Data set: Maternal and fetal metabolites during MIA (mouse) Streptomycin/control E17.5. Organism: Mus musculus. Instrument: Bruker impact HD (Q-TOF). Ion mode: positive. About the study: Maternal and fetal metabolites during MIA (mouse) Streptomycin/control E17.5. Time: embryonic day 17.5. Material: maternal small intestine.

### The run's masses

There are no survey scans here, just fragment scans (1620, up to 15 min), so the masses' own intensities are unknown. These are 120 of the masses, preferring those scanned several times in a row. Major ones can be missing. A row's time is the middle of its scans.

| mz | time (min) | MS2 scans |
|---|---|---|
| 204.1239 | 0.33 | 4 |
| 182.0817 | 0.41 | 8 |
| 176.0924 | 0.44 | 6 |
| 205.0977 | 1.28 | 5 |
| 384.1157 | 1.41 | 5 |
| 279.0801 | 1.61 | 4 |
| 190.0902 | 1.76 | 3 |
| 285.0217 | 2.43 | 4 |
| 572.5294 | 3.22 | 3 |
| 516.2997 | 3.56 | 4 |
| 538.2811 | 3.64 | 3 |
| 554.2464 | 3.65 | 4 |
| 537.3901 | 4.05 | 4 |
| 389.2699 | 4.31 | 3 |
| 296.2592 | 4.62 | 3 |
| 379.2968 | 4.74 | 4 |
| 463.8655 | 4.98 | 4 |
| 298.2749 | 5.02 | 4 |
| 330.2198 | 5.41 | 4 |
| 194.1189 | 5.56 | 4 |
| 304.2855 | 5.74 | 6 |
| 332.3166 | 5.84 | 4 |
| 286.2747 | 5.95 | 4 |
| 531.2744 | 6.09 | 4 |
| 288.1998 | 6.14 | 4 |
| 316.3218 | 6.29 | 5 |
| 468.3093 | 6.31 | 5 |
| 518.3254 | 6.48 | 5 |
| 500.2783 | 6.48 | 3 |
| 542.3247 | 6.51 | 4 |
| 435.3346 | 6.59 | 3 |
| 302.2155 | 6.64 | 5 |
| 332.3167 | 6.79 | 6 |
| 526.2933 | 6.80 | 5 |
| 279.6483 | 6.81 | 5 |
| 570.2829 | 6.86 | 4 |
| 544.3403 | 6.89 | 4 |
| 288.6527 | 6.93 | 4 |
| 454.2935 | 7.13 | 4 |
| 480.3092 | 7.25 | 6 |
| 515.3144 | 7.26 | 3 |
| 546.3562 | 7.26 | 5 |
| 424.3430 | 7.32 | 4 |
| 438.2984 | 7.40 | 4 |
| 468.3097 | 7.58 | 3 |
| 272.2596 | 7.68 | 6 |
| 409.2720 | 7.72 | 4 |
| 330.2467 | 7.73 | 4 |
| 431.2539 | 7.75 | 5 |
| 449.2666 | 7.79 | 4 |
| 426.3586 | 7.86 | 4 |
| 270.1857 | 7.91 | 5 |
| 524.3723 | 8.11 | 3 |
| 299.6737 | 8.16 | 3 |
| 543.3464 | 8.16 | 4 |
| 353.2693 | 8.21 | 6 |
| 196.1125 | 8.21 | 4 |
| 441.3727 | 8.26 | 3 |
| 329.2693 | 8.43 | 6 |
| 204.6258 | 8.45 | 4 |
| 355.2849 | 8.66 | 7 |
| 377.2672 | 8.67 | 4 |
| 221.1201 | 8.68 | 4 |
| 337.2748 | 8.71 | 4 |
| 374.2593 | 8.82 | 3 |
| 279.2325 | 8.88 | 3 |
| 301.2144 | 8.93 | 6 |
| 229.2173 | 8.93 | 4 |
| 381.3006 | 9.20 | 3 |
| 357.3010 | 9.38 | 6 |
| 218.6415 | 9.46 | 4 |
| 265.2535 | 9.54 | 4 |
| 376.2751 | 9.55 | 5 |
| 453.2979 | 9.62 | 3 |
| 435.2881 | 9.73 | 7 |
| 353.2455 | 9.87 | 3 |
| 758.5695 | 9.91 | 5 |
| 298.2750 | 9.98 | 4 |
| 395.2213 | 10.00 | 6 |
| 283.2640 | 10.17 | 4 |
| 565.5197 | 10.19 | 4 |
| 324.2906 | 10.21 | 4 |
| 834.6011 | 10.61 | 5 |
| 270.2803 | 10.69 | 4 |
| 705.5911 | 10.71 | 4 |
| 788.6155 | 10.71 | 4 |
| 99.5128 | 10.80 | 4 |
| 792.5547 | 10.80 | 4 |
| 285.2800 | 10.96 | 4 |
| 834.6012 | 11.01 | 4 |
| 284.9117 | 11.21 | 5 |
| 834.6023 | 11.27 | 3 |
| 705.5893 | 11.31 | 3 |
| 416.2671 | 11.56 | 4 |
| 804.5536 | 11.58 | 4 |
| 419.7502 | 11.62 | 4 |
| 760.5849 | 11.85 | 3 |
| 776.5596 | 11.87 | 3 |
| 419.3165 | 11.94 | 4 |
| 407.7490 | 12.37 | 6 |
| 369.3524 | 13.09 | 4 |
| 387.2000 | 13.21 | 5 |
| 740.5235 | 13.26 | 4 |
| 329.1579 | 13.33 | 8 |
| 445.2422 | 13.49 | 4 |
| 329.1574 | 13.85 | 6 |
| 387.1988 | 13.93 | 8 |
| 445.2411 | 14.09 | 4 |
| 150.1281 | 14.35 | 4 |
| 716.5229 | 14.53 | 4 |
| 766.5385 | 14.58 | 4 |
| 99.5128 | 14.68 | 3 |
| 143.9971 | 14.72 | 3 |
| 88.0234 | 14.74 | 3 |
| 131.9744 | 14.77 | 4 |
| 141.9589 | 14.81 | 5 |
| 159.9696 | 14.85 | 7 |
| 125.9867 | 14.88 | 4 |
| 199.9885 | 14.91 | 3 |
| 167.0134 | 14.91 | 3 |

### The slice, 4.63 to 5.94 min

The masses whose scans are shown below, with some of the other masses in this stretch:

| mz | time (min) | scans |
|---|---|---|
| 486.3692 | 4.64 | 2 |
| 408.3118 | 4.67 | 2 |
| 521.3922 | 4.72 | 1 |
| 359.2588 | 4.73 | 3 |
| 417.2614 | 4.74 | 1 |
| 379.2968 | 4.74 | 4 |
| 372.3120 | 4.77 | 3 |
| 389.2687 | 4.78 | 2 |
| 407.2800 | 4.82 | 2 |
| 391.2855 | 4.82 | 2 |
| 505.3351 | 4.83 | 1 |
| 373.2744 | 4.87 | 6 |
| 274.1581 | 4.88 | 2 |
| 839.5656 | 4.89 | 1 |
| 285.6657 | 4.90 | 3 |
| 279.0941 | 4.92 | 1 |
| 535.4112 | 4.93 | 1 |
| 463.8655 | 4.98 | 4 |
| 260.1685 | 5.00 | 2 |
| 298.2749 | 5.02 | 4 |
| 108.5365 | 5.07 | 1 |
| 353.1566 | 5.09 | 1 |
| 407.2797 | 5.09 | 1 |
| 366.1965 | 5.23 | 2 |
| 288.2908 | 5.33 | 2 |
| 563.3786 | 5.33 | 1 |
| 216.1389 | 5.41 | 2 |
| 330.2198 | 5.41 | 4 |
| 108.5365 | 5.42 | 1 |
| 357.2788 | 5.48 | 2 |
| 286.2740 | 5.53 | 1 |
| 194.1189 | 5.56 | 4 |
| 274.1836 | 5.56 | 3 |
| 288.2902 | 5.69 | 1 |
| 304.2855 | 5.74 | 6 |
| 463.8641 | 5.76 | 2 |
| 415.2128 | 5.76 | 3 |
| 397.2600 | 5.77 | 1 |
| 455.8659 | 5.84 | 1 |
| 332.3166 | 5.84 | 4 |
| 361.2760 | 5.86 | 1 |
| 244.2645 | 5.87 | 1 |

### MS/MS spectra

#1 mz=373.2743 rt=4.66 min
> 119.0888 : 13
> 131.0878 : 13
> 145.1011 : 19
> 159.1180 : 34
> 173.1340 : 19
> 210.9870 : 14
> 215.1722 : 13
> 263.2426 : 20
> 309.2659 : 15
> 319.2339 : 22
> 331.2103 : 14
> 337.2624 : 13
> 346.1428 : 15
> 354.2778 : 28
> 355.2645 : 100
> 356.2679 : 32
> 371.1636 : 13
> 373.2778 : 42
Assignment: Mass differences fit H2O to 355.2645. Composition C24H37O3+; not identified further. Much of the strong signal is not assigned to this ion.

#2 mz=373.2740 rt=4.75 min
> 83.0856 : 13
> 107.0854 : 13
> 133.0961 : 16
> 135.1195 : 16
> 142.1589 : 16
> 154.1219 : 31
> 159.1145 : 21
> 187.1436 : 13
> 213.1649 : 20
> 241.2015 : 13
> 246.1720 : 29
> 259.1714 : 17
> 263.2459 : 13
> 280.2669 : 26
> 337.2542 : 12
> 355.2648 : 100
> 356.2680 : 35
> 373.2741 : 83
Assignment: Composition C24H37O3+; not identified further.

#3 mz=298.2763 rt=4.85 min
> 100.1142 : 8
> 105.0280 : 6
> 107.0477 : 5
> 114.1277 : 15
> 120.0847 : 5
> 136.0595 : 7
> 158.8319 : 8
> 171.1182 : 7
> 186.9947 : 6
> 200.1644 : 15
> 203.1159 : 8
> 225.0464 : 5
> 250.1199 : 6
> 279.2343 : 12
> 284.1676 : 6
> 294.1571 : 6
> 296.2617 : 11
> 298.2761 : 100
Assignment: Composition C18H36NO2+; not identified further. This scan alone may not settle the call.

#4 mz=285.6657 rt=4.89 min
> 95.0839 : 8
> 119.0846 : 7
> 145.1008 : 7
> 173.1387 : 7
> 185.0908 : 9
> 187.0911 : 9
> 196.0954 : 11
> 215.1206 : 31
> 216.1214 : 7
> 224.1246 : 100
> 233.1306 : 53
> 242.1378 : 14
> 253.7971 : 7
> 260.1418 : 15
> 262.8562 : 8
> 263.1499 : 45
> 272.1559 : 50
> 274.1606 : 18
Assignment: Unknown.

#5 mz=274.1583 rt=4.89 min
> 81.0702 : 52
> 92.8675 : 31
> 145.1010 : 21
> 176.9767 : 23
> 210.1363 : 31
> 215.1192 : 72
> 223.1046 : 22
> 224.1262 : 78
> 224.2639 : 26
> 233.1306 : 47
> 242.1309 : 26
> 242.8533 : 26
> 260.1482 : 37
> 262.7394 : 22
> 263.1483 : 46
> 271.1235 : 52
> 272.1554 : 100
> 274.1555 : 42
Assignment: Mass differences fit CH4O to 242.1309. Small ions: 145.1010 C11H13+, 81.0702 C6H9+.

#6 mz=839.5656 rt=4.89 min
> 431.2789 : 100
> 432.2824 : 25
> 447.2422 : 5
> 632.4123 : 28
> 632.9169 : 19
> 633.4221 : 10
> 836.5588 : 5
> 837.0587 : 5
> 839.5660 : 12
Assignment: Tentative composition C48H80NaO10+. Another ion of the same compound would help confirm this.

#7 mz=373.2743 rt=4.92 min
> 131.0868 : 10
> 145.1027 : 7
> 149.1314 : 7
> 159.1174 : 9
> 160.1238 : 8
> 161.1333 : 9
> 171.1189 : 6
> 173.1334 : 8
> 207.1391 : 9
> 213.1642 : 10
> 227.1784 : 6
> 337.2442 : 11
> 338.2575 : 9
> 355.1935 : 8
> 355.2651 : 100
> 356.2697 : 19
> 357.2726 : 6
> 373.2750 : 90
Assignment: Composition C24H37O3+; not identified further. Class: Steroids and steroid derivatives.

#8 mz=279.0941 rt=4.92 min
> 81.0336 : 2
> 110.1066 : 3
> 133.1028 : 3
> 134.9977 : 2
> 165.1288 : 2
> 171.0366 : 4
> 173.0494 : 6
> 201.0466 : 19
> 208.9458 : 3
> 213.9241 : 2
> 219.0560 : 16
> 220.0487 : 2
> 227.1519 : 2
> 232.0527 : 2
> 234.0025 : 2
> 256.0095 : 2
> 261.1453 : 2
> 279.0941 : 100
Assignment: Mass differences fit C6H6 to 201.0466. [M+H]+ of C18H15OP, probably Triphenylphosphine oxide, O=P(c1ccccc1)(c1ccccc1)c1ccccc1.

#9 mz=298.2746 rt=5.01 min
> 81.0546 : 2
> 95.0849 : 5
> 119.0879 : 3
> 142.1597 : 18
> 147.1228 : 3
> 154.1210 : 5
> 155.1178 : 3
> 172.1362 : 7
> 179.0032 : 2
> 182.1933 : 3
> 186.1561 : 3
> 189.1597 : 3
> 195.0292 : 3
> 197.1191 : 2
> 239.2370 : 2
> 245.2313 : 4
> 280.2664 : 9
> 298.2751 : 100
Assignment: Fragments: 239.2370 C16H31O+, 142.1597 C9H20N+, 95.0849 C7H11+. Composition C18H36NO2+; not identified further.

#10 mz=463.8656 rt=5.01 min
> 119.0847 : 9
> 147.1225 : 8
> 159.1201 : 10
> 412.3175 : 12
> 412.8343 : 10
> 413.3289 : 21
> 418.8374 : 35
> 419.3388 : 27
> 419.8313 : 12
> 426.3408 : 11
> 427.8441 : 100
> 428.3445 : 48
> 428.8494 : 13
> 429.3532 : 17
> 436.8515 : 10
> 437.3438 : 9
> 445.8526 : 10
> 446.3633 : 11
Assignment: Mass differences fit 2 H2O to 427.8441.

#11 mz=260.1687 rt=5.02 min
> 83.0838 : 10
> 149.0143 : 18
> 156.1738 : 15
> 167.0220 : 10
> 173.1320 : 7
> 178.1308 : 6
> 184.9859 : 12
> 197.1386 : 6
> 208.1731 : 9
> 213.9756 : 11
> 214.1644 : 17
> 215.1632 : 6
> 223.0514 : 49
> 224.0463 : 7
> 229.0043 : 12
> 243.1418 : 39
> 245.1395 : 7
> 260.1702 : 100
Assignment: Mass differences fit NH3 to 243.1418.

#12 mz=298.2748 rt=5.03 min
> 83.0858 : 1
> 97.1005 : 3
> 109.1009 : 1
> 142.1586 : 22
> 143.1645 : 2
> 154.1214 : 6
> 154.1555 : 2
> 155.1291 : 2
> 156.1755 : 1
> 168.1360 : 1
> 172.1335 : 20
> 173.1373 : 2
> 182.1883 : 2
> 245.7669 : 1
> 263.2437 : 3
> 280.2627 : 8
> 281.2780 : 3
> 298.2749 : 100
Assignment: Assigned product ions: 280.2627 C18H34NO+, 172.1335 C9H18NO2+, 142.1586 C9H20N+, 97.1005 C7H13+. Composition C18H36NO2+; not identified further.

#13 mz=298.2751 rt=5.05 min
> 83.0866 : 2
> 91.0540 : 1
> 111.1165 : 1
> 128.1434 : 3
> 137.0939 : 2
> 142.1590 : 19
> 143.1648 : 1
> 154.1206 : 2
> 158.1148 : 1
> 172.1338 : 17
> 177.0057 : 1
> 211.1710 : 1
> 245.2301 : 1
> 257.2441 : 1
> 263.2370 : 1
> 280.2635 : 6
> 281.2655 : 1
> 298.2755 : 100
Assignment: Mass differences fit H2O to 280.2635. Assigned ions: 280.2635 C18H34NO+, 172.1338 C9H18NO2+, 142.1590 C9H20N+. Ion C18H36NO2+, likely [M+H]+ of C18H35NO2; structure open.
Candidates for C18H35NO2 [M+H]+, with the chance of each: 8-(3-octylaziridin-2-yl)octanoic acid, CCCCCCCCC1NC1CCCCCCCC(=O)O: 0.34 | something else: 0.66

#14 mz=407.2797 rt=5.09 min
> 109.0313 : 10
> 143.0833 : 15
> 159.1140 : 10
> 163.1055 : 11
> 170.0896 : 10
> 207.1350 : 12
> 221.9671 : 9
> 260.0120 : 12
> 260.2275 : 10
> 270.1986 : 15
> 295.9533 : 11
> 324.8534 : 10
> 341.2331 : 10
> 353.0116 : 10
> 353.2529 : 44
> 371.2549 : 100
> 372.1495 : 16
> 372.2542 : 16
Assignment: Tentative composition C24H39O5+.

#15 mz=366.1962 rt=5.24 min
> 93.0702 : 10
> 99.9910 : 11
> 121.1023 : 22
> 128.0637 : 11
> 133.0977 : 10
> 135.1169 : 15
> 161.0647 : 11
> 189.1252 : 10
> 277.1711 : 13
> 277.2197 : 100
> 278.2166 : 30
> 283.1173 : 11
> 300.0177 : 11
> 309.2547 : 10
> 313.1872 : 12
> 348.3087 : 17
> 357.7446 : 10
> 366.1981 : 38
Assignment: Small ions: 135.1169 C10H15+, 93.0702 C7H9+.

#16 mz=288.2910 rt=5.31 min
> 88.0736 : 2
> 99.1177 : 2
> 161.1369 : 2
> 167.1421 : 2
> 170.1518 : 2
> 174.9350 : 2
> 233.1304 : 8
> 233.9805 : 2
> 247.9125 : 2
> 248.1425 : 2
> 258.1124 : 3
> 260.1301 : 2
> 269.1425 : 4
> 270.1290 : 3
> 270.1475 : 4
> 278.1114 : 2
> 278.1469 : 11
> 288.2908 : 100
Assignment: Tentative composition C17H38NO2+. This scan alone may not settle the call.

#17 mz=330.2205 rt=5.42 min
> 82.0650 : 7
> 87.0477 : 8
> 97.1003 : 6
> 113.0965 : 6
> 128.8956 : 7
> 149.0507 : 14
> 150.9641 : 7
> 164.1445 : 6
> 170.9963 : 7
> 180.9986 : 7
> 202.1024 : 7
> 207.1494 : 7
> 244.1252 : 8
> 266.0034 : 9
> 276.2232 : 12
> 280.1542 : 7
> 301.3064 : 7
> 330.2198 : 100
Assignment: Small ions: 113.0965 C7H13O+, 82.0650 C5H8N+.

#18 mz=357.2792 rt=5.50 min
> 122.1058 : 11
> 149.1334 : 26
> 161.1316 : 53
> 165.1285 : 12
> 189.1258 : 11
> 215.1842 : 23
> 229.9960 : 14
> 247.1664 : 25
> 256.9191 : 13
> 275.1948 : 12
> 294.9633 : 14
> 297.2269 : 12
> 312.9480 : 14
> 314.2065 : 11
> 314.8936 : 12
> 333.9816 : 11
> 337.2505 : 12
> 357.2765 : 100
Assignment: Small ions: 149.1334 C11H17+.

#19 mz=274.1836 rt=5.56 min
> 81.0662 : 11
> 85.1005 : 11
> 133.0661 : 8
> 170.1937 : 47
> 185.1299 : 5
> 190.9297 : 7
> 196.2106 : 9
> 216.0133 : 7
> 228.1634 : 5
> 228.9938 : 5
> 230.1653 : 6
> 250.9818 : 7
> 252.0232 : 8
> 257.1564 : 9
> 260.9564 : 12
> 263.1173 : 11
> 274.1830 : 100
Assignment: Mass differences fit NH3 to 257.1564. Small ions: 85.1005 C6H13+.

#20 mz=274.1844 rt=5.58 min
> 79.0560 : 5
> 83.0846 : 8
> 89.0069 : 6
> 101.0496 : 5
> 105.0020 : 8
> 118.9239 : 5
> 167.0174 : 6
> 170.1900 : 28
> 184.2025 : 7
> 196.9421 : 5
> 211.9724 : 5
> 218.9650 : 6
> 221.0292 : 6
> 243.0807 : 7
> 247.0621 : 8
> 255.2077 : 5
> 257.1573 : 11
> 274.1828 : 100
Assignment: Mass differences fit NH3 to 257.1573. Small ions: 170.1900 C11H24N+.

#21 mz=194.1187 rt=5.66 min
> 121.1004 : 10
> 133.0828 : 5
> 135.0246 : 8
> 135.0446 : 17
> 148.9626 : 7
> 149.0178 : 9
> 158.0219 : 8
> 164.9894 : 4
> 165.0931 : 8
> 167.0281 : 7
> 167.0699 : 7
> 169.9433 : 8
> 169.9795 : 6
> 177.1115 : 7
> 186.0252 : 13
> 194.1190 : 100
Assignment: Mass differences fit C3H9N to 135.0446. Tentative composition C11H16NO2+. This scan alone may not settle the call.

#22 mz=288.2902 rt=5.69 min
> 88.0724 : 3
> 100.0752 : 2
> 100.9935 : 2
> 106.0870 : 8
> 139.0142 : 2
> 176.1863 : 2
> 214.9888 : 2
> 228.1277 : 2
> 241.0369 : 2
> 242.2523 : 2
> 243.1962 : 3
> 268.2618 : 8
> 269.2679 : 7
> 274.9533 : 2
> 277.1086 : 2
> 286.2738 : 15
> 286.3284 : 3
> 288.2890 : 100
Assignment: Composition C17H38NO2+; not identified further.

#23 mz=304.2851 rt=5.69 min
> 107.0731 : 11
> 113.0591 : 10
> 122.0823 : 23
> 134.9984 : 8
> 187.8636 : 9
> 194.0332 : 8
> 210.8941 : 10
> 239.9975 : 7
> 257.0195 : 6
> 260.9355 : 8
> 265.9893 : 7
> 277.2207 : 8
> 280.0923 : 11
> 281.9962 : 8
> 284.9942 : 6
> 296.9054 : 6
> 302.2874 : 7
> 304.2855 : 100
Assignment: Tentative composition C17H38NO3+. This scan alone may not settle the call.

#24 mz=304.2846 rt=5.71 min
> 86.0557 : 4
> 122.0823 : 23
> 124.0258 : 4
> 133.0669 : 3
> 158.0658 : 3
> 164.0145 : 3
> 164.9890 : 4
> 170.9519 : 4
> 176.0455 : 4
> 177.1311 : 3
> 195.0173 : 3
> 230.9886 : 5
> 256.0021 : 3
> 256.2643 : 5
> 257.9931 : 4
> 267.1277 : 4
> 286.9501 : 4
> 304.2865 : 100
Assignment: Tentative composition C17H38NO3+. This scan alone may not settle the call.

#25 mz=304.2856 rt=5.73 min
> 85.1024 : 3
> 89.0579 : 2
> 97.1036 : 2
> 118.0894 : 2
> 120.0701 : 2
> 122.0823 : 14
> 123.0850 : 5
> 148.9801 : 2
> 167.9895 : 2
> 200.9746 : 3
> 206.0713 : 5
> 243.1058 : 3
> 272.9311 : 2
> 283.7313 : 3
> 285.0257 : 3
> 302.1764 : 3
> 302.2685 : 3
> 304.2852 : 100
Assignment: Tentative composition C17H38NO3+. This scan alone may not settle the call.

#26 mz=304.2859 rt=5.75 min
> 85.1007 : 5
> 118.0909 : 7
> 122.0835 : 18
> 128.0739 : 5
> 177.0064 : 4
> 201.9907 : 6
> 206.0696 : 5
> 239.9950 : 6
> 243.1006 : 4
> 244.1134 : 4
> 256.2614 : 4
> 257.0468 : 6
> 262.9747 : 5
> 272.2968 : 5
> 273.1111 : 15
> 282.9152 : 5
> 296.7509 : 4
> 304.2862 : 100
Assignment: Tentative composition C17H38NO3+. This scan alone may not settle the call.

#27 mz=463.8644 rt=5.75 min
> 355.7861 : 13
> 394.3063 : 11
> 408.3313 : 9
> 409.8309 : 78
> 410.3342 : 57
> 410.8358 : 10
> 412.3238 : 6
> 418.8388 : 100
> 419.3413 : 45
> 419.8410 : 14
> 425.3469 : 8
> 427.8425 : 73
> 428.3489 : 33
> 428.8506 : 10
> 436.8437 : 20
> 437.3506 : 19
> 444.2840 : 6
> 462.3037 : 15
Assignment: Mass differences fit 2 H2O to 427.8425, 3 H2O to 409.8309.

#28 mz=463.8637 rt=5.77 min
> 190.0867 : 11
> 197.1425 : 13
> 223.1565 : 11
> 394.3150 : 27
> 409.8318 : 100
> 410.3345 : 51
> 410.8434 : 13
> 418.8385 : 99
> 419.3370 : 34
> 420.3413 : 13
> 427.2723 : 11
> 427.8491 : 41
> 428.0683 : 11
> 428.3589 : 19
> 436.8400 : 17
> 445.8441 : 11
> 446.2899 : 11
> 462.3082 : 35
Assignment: Mass differences fit 3 H2O to 409.8318.

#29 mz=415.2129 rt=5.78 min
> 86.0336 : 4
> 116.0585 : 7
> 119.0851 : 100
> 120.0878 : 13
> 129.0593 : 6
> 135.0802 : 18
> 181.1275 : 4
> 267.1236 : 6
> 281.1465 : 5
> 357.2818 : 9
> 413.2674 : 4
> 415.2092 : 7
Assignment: Ion C24H31O6+, likely [M+H]+ of C24H30O6; structure open.
Candidates for C24H30O6 [M+H]+, with the chance of each: Austinoneol, C=C1C2(C)CC3=C(C)C4(C=CC(=O)OC4(C)C)CCC3(C)C1(C(=O)OC)C(=O)C2O: 0.14 | CCc1ccc(C2OC3COC(c4ccc(CC)cc4)OC3C(C(O)CO)O2)cc1: 0.03 | something else: 0.83

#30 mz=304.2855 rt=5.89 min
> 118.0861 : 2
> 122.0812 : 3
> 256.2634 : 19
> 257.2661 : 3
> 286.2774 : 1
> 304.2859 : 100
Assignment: Assigned ions: 256.2634 C16H34NO+, 122.0812 C4H12NO3+, 118.0861 C5H12NO2+. Tentatively N,N-bis(2-hydroxyethyl)tridecan-1-amine oxide, CCCCCCCCCCCCC[N+]([O-])(CCO)CCO or a related isomer (C17H37NO3, [M+H]+).
Candidates for C17H37NO3 [M+H]+, with the chance of each: N,N-bis(2-hydroxyethyl)tridecan-1-amine oxide, CCCCCCCCCCCCC[N+]([O-])(CCO)CCO: 0.40 | something else: 0.60

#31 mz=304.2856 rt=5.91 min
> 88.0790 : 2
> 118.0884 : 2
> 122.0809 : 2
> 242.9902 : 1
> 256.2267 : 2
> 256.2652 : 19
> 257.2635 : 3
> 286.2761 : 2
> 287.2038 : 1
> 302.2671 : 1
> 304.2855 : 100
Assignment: Tentative composition C17H38NO3+. This scan alone may not settle the call.

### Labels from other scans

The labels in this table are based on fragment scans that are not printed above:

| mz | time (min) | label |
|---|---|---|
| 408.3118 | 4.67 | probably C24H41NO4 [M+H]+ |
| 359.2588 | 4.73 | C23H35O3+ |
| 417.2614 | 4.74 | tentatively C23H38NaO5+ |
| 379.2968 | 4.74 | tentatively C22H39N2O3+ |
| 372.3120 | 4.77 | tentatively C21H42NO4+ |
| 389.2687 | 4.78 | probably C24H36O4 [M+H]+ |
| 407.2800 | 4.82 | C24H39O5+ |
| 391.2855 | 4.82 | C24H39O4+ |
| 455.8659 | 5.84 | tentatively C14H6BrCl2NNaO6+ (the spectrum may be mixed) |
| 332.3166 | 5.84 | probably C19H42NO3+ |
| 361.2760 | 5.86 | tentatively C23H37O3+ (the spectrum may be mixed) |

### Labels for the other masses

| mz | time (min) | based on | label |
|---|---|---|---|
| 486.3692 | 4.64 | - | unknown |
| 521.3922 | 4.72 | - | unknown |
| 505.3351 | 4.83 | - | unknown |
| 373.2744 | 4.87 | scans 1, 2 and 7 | probably C24H37O3+ (the spectrum may be mixed) |
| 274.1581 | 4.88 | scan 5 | unknown |
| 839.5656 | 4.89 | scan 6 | tentatively C48H80NaO10+ |
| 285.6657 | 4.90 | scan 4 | unknown |
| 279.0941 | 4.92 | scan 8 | likely Triphenylphosphine oxide, C18H15OP [M+H]+, usually a lab contaminant |
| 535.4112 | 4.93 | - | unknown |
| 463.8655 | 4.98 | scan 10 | unknown |
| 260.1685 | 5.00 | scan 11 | unknown |
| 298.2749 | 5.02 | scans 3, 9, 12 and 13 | probably C18H35NO2 [M+H]+ |
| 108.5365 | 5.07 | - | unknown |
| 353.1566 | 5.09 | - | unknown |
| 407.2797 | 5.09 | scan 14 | tentatively C24H39O5+ |
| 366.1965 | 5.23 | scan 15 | unknown |
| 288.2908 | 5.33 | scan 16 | tentatively C17H38NO2+ |
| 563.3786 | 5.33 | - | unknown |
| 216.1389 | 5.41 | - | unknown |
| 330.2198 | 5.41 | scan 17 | unknown |
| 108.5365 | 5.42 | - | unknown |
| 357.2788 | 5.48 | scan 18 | unknown |
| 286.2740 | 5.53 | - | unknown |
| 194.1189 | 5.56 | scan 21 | tentatively C11H16NO2+ |
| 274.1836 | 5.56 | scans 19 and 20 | unknown |
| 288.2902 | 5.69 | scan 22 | probably C17H38NO2+ |
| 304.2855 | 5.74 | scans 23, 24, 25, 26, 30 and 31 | tentatively N,N-bis(2-hydroxyethyl)tridecan-1-amine oxide or an isomer, C17H37NO3 [M+H]+, usually a lab contaminant |
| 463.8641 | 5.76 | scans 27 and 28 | unknown |
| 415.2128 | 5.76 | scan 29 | probably C24H30O6 [M+H]+ |
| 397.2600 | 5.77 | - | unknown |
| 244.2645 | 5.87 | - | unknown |